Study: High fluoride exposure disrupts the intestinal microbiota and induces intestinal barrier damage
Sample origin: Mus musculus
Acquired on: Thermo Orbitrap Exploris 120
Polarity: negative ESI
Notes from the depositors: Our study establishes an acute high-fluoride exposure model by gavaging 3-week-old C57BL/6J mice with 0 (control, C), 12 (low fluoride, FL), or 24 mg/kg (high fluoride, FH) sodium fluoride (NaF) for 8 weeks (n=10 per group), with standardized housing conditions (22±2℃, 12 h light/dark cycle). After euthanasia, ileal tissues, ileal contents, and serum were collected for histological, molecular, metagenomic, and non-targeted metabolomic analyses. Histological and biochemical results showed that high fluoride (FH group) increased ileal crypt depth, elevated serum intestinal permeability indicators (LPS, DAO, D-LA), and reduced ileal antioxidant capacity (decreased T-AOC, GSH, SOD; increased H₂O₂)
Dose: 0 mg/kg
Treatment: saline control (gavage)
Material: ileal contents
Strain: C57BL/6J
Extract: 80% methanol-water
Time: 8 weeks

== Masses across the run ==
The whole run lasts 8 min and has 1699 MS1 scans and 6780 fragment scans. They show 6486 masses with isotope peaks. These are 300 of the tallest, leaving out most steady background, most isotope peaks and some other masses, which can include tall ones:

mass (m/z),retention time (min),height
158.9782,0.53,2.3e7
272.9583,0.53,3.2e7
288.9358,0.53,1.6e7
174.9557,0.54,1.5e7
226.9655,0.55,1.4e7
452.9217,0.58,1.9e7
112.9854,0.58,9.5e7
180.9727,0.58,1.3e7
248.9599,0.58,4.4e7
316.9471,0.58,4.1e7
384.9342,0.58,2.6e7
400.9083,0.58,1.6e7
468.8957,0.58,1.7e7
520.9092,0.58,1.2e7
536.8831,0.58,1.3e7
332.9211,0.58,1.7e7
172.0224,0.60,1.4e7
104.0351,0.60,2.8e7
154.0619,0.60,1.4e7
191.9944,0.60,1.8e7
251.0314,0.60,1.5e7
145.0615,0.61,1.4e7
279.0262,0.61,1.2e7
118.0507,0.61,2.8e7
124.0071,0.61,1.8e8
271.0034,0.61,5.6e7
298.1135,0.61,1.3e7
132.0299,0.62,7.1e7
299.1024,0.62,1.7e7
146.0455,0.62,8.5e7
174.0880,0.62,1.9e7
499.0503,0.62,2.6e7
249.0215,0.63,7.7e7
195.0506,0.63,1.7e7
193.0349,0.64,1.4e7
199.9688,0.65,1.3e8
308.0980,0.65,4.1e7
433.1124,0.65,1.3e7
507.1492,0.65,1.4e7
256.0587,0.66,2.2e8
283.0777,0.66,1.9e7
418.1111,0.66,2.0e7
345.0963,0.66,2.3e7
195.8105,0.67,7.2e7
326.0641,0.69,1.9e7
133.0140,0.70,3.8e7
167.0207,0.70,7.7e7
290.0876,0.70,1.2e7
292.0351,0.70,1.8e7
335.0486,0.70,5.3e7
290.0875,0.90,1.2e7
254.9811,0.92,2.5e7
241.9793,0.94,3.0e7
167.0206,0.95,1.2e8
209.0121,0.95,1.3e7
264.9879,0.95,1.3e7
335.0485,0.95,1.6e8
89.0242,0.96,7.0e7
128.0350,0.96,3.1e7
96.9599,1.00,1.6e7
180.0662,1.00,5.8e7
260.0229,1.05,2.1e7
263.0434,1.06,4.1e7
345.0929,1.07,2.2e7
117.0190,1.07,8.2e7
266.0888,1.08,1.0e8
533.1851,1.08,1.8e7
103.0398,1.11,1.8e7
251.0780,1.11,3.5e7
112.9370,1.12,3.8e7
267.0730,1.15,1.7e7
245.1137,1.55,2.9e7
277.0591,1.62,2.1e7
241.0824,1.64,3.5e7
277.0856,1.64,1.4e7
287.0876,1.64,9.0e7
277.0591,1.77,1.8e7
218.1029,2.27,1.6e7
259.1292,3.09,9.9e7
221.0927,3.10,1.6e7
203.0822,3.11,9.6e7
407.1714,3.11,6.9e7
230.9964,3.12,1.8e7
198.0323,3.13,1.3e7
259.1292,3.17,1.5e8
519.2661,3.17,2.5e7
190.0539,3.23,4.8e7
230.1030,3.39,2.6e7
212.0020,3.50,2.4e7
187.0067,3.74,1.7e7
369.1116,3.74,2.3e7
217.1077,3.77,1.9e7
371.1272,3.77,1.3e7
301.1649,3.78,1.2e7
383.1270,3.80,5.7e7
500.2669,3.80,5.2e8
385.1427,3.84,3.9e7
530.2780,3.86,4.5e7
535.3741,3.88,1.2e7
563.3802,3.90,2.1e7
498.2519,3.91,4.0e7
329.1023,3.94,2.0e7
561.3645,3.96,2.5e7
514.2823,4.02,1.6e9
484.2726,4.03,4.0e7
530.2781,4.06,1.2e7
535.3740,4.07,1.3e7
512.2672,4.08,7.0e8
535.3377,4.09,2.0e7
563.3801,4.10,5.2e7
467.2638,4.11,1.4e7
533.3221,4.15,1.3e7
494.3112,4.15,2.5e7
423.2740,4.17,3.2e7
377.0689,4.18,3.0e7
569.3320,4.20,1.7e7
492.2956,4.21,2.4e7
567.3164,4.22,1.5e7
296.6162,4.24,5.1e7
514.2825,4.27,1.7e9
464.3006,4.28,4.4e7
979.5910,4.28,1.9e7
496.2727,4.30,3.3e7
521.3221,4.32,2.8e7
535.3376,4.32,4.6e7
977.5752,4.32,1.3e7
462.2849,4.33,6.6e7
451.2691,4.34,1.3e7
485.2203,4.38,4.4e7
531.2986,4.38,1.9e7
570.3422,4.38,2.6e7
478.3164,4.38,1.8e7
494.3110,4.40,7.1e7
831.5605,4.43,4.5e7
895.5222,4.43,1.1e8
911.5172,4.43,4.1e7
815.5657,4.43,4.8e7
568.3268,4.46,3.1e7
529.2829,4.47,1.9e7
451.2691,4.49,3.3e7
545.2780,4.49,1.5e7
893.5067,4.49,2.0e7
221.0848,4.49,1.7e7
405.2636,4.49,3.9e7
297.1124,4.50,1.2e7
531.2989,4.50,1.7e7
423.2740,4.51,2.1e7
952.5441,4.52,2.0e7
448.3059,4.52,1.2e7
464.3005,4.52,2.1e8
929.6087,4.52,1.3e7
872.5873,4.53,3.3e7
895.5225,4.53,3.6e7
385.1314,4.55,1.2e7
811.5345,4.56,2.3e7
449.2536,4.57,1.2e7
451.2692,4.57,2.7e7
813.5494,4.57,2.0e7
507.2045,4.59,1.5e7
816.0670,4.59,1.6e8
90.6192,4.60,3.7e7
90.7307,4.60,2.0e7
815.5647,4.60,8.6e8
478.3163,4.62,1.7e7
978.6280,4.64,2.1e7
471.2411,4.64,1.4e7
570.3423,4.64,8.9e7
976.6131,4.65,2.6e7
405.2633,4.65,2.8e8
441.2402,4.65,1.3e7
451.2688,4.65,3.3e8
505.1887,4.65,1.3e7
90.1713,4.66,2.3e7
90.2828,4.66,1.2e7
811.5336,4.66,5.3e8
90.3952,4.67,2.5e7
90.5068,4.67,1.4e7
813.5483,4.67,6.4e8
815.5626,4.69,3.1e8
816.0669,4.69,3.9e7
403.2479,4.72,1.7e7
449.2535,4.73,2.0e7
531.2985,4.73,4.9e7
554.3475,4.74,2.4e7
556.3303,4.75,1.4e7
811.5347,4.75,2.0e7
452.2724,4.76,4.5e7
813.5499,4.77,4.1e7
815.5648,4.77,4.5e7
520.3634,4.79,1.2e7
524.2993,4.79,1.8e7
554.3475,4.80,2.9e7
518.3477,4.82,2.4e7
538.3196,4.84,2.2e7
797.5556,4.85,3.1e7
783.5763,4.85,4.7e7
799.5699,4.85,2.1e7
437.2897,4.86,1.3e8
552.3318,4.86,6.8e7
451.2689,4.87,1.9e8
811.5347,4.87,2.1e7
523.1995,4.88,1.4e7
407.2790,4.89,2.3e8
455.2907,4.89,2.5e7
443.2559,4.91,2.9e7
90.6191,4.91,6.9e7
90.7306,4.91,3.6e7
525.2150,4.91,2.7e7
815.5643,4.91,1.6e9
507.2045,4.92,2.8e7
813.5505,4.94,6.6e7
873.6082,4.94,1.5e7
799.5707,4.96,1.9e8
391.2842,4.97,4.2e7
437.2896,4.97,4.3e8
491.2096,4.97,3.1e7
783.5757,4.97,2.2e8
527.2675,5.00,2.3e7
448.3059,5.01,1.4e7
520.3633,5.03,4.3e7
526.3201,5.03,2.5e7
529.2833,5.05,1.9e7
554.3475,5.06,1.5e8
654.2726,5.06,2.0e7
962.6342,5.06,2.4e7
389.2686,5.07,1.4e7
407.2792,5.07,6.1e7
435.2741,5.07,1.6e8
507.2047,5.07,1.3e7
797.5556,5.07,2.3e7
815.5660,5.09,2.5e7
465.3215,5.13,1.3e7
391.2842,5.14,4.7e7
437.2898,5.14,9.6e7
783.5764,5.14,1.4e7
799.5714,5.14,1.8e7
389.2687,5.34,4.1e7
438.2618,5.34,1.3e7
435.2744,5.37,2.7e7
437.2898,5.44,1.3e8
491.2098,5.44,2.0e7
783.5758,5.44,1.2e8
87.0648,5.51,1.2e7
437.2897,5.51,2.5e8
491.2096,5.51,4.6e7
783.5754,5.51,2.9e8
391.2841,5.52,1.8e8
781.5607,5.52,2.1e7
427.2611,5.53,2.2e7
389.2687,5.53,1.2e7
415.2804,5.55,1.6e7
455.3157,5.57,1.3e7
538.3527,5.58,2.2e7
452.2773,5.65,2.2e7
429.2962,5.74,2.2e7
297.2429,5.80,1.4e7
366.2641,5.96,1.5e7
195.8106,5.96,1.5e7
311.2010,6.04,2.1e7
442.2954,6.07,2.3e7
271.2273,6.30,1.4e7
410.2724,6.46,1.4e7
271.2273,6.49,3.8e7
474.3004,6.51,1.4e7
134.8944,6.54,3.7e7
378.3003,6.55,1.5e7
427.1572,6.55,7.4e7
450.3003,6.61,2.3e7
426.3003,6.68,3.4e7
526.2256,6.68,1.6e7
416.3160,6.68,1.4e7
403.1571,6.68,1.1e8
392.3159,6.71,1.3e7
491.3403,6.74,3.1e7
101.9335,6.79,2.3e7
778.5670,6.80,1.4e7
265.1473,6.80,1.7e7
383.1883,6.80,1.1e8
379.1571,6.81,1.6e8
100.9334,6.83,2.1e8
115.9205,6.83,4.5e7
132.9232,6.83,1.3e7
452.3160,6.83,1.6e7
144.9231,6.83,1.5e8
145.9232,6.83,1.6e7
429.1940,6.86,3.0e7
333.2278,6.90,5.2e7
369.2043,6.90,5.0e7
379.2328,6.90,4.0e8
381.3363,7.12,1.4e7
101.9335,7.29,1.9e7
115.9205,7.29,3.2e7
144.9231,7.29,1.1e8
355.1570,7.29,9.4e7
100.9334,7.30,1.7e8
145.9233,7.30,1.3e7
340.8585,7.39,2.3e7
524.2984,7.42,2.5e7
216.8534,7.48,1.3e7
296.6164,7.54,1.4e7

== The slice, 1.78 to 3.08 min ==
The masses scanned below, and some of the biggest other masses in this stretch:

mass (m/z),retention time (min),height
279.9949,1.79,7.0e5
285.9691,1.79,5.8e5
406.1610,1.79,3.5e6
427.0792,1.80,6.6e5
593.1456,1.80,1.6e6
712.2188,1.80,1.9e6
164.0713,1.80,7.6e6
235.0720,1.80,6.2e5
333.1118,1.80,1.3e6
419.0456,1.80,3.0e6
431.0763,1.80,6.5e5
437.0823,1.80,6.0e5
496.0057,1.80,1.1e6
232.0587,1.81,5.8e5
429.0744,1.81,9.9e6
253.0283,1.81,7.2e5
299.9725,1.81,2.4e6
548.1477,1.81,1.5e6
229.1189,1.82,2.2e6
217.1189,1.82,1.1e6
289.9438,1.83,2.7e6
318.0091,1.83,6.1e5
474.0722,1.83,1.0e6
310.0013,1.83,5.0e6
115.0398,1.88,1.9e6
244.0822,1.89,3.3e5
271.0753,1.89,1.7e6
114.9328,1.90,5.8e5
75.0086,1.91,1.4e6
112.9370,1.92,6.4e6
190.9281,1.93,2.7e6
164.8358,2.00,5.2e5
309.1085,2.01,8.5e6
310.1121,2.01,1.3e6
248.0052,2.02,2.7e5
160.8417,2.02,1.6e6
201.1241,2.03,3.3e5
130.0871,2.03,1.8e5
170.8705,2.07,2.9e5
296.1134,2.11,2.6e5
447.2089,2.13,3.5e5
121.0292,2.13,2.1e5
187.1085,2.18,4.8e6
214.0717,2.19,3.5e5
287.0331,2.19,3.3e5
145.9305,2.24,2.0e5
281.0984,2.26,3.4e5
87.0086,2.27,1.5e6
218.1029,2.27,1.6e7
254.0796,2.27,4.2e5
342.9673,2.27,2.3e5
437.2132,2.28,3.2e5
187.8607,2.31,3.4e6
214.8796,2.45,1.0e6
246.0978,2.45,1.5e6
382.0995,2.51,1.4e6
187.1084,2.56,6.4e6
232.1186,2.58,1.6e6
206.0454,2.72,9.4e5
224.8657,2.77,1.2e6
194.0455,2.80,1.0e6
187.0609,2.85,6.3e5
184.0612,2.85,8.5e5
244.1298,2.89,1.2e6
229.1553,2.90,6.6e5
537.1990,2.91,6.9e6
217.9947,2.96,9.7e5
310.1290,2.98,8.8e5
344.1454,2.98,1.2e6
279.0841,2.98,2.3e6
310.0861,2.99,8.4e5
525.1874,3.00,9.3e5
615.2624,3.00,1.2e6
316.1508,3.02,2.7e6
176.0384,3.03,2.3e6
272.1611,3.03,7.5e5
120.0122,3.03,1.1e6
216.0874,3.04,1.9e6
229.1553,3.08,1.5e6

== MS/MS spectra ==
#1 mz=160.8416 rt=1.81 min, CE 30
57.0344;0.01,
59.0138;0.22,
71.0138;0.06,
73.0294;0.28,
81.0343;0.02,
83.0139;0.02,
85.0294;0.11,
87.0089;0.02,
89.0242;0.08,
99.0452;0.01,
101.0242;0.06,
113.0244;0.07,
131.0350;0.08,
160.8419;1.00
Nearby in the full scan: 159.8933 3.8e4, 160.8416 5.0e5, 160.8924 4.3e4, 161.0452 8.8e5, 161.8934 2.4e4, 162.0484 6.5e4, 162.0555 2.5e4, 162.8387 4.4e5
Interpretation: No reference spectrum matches. Formula: undetermined. The spectrum may be mixed.

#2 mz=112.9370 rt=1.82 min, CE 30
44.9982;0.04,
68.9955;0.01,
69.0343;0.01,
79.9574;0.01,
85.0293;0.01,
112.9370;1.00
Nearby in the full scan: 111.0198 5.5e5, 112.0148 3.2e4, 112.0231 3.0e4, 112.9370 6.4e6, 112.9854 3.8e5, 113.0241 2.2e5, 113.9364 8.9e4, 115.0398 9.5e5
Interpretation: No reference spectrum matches. Formula: undetermined.

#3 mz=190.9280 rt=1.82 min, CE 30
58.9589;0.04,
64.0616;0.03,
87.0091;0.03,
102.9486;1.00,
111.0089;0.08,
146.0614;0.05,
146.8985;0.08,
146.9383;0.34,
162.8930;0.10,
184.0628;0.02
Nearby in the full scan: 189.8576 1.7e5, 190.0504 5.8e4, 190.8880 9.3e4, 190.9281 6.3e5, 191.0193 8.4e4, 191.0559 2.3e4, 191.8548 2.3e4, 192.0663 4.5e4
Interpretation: Reads as inorganic or metal-containing ion. Estimated probability 0.80.

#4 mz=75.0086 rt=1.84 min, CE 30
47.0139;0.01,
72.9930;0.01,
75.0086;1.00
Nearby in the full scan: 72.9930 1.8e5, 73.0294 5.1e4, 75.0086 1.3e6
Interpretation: The ion is C2H3O3-. May be an in-source fragment.

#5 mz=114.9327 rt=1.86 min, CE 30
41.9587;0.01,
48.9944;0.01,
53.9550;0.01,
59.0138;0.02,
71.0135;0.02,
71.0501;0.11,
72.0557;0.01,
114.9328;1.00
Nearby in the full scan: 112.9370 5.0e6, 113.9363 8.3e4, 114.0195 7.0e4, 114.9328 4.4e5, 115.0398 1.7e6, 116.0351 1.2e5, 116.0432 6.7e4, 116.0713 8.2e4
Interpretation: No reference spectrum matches. Formula: undetermined. The spectrum may be mixed.

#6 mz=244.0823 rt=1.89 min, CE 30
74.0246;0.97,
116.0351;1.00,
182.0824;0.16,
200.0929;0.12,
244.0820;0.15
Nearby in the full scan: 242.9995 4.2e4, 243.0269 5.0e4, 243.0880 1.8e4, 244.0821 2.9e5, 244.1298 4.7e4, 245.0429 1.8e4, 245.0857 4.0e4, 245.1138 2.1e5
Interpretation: The ion is C10H14NO6-. Estimated probability 1.00. Class: Carboxylic acids and derivatives.
Assigned peaks:
244.0820 C10H14NO6- (precursor)
200.0929 C9H14NO4- (loss of CO2)
182.0824 C9H12NO3- (loss of CH2O3)
116.0351 C4H6NO3- (loss of C6H8O3)
74.0246 C2H4NO2- (loss of C8H10O4)

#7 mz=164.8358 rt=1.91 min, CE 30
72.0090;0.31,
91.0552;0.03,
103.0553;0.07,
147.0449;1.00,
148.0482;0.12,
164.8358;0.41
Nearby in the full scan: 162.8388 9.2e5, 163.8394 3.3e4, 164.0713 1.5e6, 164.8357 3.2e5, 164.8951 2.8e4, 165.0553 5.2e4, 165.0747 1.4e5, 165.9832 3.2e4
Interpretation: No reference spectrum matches. Formula: undetermined. The spectrum may be mixed.

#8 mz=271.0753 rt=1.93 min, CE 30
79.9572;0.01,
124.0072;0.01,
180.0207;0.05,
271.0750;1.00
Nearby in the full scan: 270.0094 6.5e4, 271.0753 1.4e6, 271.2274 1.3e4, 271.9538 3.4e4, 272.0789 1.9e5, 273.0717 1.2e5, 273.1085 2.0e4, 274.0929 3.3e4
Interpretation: Ion C11H15N2O4S-, likely [M-H]- of C11H16N2O4S; structure open. Estimated probability 1.00. Class: Carboxylic acids and derivatives.
Structure candidates for C11H16N2O4S [M-H]-, most likely first:
NC(Cc1ccccc1)C(=O)NCCS(=O)(=O)O (in silico) 0.23
not listed 0.77
Assigned peaks:
271.0750 C11H15N2O4S- (precursor)
124.0072 C2H6NO3S- (loss of C9H9NO)

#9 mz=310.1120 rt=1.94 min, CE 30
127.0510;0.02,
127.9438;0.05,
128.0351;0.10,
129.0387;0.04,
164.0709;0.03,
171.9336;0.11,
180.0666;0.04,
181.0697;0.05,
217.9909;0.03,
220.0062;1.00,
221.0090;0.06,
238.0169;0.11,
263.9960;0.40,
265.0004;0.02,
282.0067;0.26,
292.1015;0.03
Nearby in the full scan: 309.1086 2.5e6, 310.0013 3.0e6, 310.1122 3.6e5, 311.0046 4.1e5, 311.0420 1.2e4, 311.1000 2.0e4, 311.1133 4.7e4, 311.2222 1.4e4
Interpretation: The ion is C14H17N2O6-. The selected precursor is its M+1 isotope peak. The spectrum may be mixed.

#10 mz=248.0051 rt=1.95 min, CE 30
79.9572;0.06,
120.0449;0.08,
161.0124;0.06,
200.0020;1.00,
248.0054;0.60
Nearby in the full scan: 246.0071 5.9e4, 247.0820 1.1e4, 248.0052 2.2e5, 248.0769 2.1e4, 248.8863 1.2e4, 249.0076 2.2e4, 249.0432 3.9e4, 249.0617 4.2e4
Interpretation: The ion is C8H10NO4S2-. Estimated probability 0.96.
Assigned peaks:
248.0054 C8H10NO4S2- (precursor)
200.0020 C7H6NO4S- (loss of CH4S)
120.0449 C7H6NO- (loss of CH4O3S2)

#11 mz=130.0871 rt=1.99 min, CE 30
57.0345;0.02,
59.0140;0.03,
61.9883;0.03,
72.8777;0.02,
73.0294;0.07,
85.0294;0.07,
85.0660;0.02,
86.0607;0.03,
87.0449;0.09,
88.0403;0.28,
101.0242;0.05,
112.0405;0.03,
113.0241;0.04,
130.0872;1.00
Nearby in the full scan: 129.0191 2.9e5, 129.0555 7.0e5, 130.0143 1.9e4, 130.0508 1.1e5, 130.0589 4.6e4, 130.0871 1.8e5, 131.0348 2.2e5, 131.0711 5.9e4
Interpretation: Ion C6H12NO2-, likely [M-H]- of C6H13NO2; structure open. Estimated probability 0.97.
Structure candidates for C6H13NO2 [M-H]-, most likely first:
Leucine, CC(C)CC(N)C(=O)O 0.11
2-(propan-2-ylamino)propanoic acid, CC(C)NC(C)C(=O)O 0.06
Isoleucine, CCC(C)C(N)C(=O)O 0.04
not listed 0.79
Assigned peaks:
130.0872 C6H12NO2- (precursor)
88.0403 C3H6NO2- (loss of C3H6)
87.0449 C4H7O2- (loss of C2H5N)
86.0607 C4H8NO- (loss of C2H4O)
85.0660 C5H9O- (loss of CH3NO)
85.0294 C4H5O2- (loss of C2H7N)
73.0294 C3H5O2- (loss of C3H7N)
59.0140 C2H3O2- (loss of C4H9N)
57.0345 C3H5O- (loss of C3H7NO)

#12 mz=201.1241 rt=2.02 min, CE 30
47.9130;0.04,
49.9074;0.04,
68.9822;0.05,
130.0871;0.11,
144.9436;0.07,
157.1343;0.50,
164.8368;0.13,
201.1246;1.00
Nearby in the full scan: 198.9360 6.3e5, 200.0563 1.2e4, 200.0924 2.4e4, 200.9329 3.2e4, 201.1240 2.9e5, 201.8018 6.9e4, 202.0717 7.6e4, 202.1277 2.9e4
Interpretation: Ion C9H17N2O3-, likely [M-H]- of C9H18N2O3; structure open. Estimated probability 0.98. Class: Carboxylic acids and derivatives.
Structure candidates for C9H18N2O3 [M-H]-, most likely first:
Ala-Ile, CCC(C)C(NC(=O)C(C)N)C(=O)O 0.13
Ala-Leu, CC(C)CC(NC(=O)C(C)N)C(=O)O 0.11
not listed 0.76
Assigned peaks:
201.1246 C9H17N2O3- (precursor)
157.1343 C8H17N2O- (loss of CO2)
130.0871 C6H12NO2- (loss of C3H5NO)

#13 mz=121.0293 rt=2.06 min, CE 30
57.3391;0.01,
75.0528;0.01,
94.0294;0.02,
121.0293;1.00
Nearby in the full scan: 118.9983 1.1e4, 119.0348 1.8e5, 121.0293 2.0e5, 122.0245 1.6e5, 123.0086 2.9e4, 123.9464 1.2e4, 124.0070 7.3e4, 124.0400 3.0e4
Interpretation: The ion is C7H5O2-. This scan alone may not settle the call.

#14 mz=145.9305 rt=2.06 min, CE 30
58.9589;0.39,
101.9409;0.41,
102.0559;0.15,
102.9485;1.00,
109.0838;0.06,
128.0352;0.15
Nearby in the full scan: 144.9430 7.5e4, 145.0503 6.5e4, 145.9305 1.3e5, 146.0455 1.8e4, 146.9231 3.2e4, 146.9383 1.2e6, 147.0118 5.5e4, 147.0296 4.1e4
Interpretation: Reads as inorganic or metal-containing ion. Estimated probability 0.80.

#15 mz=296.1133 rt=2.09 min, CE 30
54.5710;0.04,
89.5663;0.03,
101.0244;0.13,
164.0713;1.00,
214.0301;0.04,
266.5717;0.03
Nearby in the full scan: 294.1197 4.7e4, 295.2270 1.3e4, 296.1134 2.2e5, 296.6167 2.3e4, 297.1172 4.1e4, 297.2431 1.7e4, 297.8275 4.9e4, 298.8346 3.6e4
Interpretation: Ion C14H18NO6-, likely [M-H]- of C14H19NO6; structure open. Estimated probability 0.90.
Assigned peaks:
164.0713 C9H10NO2- (loss of C5H8O4)
101.0244 C4H5O3- (loss of C10H13NO3)

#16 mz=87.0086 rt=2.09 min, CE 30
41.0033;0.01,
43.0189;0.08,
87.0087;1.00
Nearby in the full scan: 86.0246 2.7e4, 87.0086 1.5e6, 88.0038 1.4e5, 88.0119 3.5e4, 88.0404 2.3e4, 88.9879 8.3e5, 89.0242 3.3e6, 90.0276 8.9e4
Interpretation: The ion is C3H3O3-. Estimated probability 1.00.
Assigned peaks:
87.0087 C3H3O3- (precursor)
43.0189 C2H3O- (loss of CO2)
41.0033 C2HO- (loss of CH2O2)

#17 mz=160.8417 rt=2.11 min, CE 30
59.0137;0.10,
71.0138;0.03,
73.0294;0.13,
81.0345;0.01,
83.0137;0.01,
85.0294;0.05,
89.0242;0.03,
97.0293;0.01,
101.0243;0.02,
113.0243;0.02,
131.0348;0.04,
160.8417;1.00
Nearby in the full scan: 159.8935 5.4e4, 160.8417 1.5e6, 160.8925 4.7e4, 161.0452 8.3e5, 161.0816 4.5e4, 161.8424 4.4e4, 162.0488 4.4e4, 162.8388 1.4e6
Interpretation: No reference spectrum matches. Formula: undetermined.

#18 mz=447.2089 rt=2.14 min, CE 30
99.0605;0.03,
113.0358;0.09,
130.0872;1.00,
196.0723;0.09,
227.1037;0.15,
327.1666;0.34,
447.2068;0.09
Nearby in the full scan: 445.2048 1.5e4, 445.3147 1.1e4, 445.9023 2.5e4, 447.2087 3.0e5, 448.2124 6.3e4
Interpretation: Ion C18H31N4O9-, likely [M-H]- of C18H32N4O9; structure open. Estimated probability 0.99.
Structure candidates for C18H32N4O9 [M-H]-, most likely first:
CC(=O)NC1C(NC(=O)CC(N)C(=O)NC(CC(C)C)C(=O)O)OC(CO)C(O)C1O (in silico) 0.09
CCC(C)C(NC(=O)C(N)CC(=O)NC1OC(CO)C(O)C(O)C1NC(C)=O)C(=O)O (in silico) 0.04
not listed 0.87
Assigned peaks:
447.2068 C18H31N4O9- (precursor)
327.1666 C14H23N4O5- (loss of C4H8O4)
227.1037 C10H15N2O4-
196.0723 C8H10N3O3-
130.0872 C6H12NO2-
113.0358 C4H5N2O2-

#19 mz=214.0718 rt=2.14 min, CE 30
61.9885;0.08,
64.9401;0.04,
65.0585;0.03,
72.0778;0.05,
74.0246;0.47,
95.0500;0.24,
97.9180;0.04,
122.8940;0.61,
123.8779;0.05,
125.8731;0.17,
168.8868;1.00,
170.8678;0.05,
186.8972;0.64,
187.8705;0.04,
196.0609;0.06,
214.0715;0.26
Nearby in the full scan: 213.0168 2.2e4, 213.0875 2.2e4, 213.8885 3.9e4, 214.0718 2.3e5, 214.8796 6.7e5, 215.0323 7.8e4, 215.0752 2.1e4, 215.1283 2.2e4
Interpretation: Ion C9H12NO5-, likely [M-H]- of C9H13NO5; structure open. Much of the strong signal is not assigned to this ion.

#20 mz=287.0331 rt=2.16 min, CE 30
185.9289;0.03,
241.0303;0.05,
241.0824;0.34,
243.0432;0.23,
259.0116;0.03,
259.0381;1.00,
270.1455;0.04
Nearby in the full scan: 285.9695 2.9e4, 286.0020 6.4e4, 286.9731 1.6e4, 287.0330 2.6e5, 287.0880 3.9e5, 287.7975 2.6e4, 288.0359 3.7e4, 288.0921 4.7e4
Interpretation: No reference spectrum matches. Formula: undetermined. Neutral losses: CO to 259.0381. The spectrum may be mixed.

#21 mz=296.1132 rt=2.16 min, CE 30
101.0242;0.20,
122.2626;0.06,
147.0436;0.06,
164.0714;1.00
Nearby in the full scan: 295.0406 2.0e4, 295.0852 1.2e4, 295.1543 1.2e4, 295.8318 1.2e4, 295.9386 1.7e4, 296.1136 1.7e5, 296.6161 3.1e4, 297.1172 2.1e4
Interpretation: Ion C14H18NO6-, likely [M-H]- of C14H19NO6; structure open. Estimated probability 0.98. Class: Carboxylic acids and derivatives.
Structure candidates for C14H19NO6 [M-H]-, most likely first:
O=C(O)C(Cc1ccccc1)NC1OC(CO)C(O)C1O 0.25
O=C(O)C(Cc1ccccc1)NCC(=O)C(O)C(O)CO 0.15
O=C(O)C(Cc1ccccc1)NCC1(O)OCC(O)C1O 0.09
O=C(O)C(Cc1ccccc1)NC1OCC(O)C(O)C1O (in silico) 0.04
not listed 0.47
Assigned peaks:
164.0714 C9H10NO2- (loss of C5H8O4)
101.0242 C4H5O3- (loss of C10H13NO3)

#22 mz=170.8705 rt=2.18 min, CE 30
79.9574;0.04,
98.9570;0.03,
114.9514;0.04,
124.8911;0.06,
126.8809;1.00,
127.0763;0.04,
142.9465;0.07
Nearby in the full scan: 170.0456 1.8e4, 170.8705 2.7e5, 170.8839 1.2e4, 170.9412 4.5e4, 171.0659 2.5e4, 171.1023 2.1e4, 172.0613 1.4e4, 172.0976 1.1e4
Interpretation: Reads as inorganic or metal-containing ion. Estimated probability 0.80.

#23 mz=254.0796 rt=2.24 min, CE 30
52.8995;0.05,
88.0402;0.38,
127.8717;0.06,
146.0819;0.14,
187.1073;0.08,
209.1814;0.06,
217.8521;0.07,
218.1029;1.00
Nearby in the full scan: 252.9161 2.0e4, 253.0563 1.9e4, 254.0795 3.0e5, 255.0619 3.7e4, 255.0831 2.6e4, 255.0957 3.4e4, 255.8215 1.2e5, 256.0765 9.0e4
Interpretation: C9H17NO5, seen as [M+Cl]-; assigned to pantothenic acid, CC(C)(CO)C(O)C(=O)NCCC(=O)O. Estimated probability 0.94. Class: Organooxygen compounds.
Structure candidates for C9H17NO5 [M+Cl]-, most likely first:
pantothenic acid, CC(C)(CO)C(O)C(=O)NCCC(=O)O 0.94
not listed 0.06
Assigned peaks:
218.1029 C9H16NO5- (loss of HCl)
146.0819 C6H12NO3- (loss of C3H5ClO2)
88.0402 C3H6NO2- (loss of C6H11ClO3)

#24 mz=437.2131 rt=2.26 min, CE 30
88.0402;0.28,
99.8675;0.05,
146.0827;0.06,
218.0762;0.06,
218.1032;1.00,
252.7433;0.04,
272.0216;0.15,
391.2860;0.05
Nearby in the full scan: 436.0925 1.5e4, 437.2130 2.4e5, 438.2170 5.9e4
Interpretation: Elutes with scan 23, and together they fit one molecule, C9H17NO5, as [M+Cl]- there and [2M-H]- here. So this ion is probably C18H33N2O10-.
Assigned peaks:
218.1032 C9H16NO5-
146.0827 C6H12NO3-
88.0402 C3H6NO2-

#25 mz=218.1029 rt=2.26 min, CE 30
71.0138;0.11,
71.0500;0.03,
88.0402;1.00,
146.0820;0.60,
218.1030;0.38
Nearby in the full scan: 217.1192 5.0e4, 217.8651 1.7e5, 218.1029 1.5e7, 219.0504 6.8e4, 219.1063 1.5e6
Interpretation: Appears at about the same time as scan 23, and the two masses fit one molecule, C9H17NO5, as [M+Cl]- there and [M-H]- here. So this ion is probably C9H16NO5-.
Assigned peaks:
218.1030 C9H16NO5- (precursor)
146.0820 C6H12NO3- (loss of C3H4O2)
88.0402 C3H6NO2- (loss of C6H10O3)
71.0138 C3H3O2- (loss of C6H13NO3)

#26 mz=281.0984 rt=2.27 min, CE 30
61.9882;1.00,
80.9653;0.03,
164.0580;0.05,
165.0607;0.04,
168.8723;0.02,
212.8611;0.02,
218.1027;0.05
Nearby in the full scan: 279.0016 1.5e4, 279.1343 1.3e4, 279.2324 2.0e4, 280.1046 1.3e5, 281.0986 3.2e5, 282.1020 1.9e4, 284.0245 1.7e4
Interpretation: Appears at about the same time as scan 23, and the two masses fit one molecule, C9H17NO5, as [M+Cl]- there and [M+NO3]- here. So this ion is probably C9H17N2O8-.

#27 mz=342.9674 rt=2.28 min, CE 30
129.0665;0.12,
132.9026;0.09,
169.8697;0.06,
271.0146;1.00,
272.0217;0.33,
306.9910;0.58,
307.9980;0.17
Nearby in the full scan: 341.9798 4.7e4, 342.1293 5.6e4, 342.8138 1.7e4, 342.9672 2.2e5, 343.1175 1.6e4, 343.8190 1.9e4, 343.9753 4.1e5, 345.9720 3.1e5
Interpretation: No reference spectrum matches. Formula: undetermined. Neutral losses: HCl to 306.9910.

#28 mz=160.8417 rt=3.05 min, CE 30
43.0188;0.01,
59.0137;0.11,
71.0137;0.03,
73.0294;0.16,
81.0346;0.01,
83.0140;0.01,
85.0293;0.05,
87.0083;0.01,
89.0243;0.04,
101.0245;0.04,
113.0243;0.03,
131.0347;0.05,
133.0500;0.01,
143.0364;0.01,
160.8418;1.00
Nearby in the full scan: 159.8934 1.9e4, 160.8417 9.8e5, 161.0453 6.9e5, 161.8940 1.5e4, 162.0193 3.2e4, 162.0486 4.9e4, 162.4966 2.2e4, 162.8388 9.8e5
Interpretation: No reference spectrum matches. Formula: undetermined.

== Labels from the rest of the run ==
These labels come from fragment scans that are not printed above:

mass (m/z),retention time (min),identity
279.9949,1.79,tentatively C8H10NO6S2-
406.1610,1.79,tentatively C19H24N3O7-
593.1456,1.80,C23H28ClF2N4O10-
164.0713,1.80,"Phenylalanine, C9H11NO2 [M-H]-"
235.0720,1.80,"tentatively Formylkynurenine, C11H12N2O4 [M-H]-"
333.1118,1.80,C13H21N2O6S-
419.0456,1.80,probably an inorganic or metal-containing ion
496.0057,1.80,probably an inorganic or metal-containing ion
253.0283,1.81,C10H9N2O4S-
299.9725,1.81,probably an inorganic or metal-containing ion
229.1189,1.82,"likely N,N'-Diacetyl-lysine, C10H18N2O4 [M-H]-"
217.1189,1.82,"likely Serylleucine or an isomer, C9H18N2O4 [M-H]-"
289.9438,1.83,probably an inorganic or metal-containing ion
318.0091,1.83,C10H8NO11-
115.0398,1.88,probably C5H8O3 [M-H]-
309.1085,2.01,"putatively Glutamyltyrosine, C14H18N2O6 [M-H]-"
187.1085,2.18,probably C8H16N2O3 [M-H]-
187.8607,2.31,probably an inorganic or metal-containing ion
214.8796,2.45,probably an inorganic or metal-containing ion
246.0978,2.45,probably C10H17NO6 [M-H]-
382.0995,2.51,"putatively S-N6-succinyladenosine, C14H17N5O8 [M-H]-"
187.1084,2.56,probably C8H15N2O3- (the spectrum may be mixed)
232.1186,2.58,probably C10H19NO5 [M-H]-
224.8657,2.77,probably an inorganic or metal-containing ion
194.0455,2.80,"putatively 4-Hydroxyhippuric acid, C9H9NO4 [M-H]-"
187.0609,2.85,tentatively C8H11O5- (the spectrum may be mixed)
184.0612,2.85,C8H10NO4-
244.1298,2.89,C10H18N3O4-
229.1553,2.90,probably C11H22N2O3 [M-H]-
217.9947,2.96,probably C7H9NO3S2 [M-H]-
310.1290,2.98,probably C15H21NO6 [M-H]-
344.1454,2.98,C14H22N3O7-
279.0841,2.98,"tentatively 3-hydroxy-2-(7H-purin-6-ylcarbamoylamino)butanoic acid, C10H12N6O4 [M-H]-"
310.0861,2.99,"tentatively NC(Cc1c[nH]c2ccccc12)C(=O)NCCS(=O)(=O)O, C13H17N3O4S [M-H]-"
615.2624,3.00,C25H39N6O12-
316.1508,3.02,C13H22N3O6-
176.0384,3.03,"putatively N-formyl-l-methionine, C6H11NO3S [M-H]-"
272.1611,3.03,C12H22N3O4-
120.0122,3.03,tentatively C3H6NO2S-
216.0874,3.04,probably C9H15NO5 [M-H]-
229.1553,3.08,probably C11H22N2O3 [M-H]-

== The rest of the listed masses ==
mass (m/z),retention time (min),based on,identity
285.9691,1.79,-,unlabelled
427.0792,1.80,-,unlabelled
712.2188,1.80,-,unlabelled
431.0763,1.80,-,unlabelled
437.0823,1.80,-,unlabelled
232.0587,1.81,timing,probably [M-H+HCOONa]- of the molecule that gives 164.0713 (Phenylalanine)
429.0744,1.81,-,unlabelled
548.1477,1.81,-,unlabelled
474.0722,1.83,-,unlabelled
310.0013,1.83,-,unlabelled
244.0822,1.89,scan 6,C10H14NO6-
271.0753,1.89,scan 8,probably C11H16N2O4S [M-H]-
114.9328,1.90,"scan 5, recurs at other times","unlabelled (perhaps background, or a peak's tail)"
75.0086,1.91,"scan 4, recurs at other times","probably C2H3O3- (perhaps background, or a peak's tail)"
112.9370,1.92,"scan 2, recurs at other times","unlabelled (perhaps background, or a peak's tail)"
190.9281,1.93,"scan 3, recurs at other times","probably an inorganic or metal-containing ion (perhaps background, or a peak's tail)"
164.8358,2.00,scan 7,unlabelled
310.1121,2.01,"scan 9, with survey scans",probably an isotope peak of 309.1085
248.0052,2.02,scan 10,C8H10NO4S2-
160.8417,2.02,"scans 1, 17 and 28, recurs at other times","unlabelled (perhaps background, or a peak's tail)"
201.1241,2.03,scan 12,probably C9H18N2O3 [M-H]-
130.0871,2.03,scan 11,probably C6H13NO2 [M-H]-
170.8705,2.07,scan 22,probably an inorganic or metal-containing ion
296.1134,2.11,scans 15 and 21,probably C14H19NO6 [M-H]-
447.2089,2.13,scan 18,probably C18H32N4O9 [M-H]-
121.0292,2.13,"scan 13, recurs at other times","probably C7H5O2- (perhaps background, or a peak's tail)"
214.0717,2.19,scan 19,probably C9H13NO5 [M-H]- (the spectrum may be mixed)
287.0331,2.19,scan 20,unlabelled
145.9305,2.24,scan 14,probably an inorganic or metal-containing ion
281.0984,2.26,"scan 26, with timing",probably [M+NO3]- of the molecule that gives 254.0796 (pantothenic acid)
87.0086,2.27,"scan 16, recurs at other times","C3H3O3- (perhaps background, or a peak's tail)"
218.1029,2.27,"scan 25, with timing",probably [M-H]- of the molecule that gives 254.0796 (pantothenic acid)
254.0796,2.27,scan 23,"pantothenic acid, C9H17NO5 [M+Cl]-"
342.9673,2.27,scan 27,unlabelled
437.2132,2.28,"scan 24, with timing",probably [2M-H]- of the molecule that gives 254.0796 (pantothenic acid)
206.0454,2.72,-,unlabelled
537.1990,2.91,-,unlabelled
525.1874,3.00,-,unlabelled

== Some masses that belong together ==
- At 1.80 min, 2 masses probably come from one molecule, Phenylalanine (C9H11NO2): 164.0713 [M-H]- and 232.0587 [M-H+HCOONa]-.
- At 2.27 min, 4 masses probably come from one molecule, pantothenic acid (C9H17NO5): 254.0796 [M+Cl]-, 218.1029 [M-H]-, 281.0984 [M+NO3]- and 437.2132 [2M-H]-.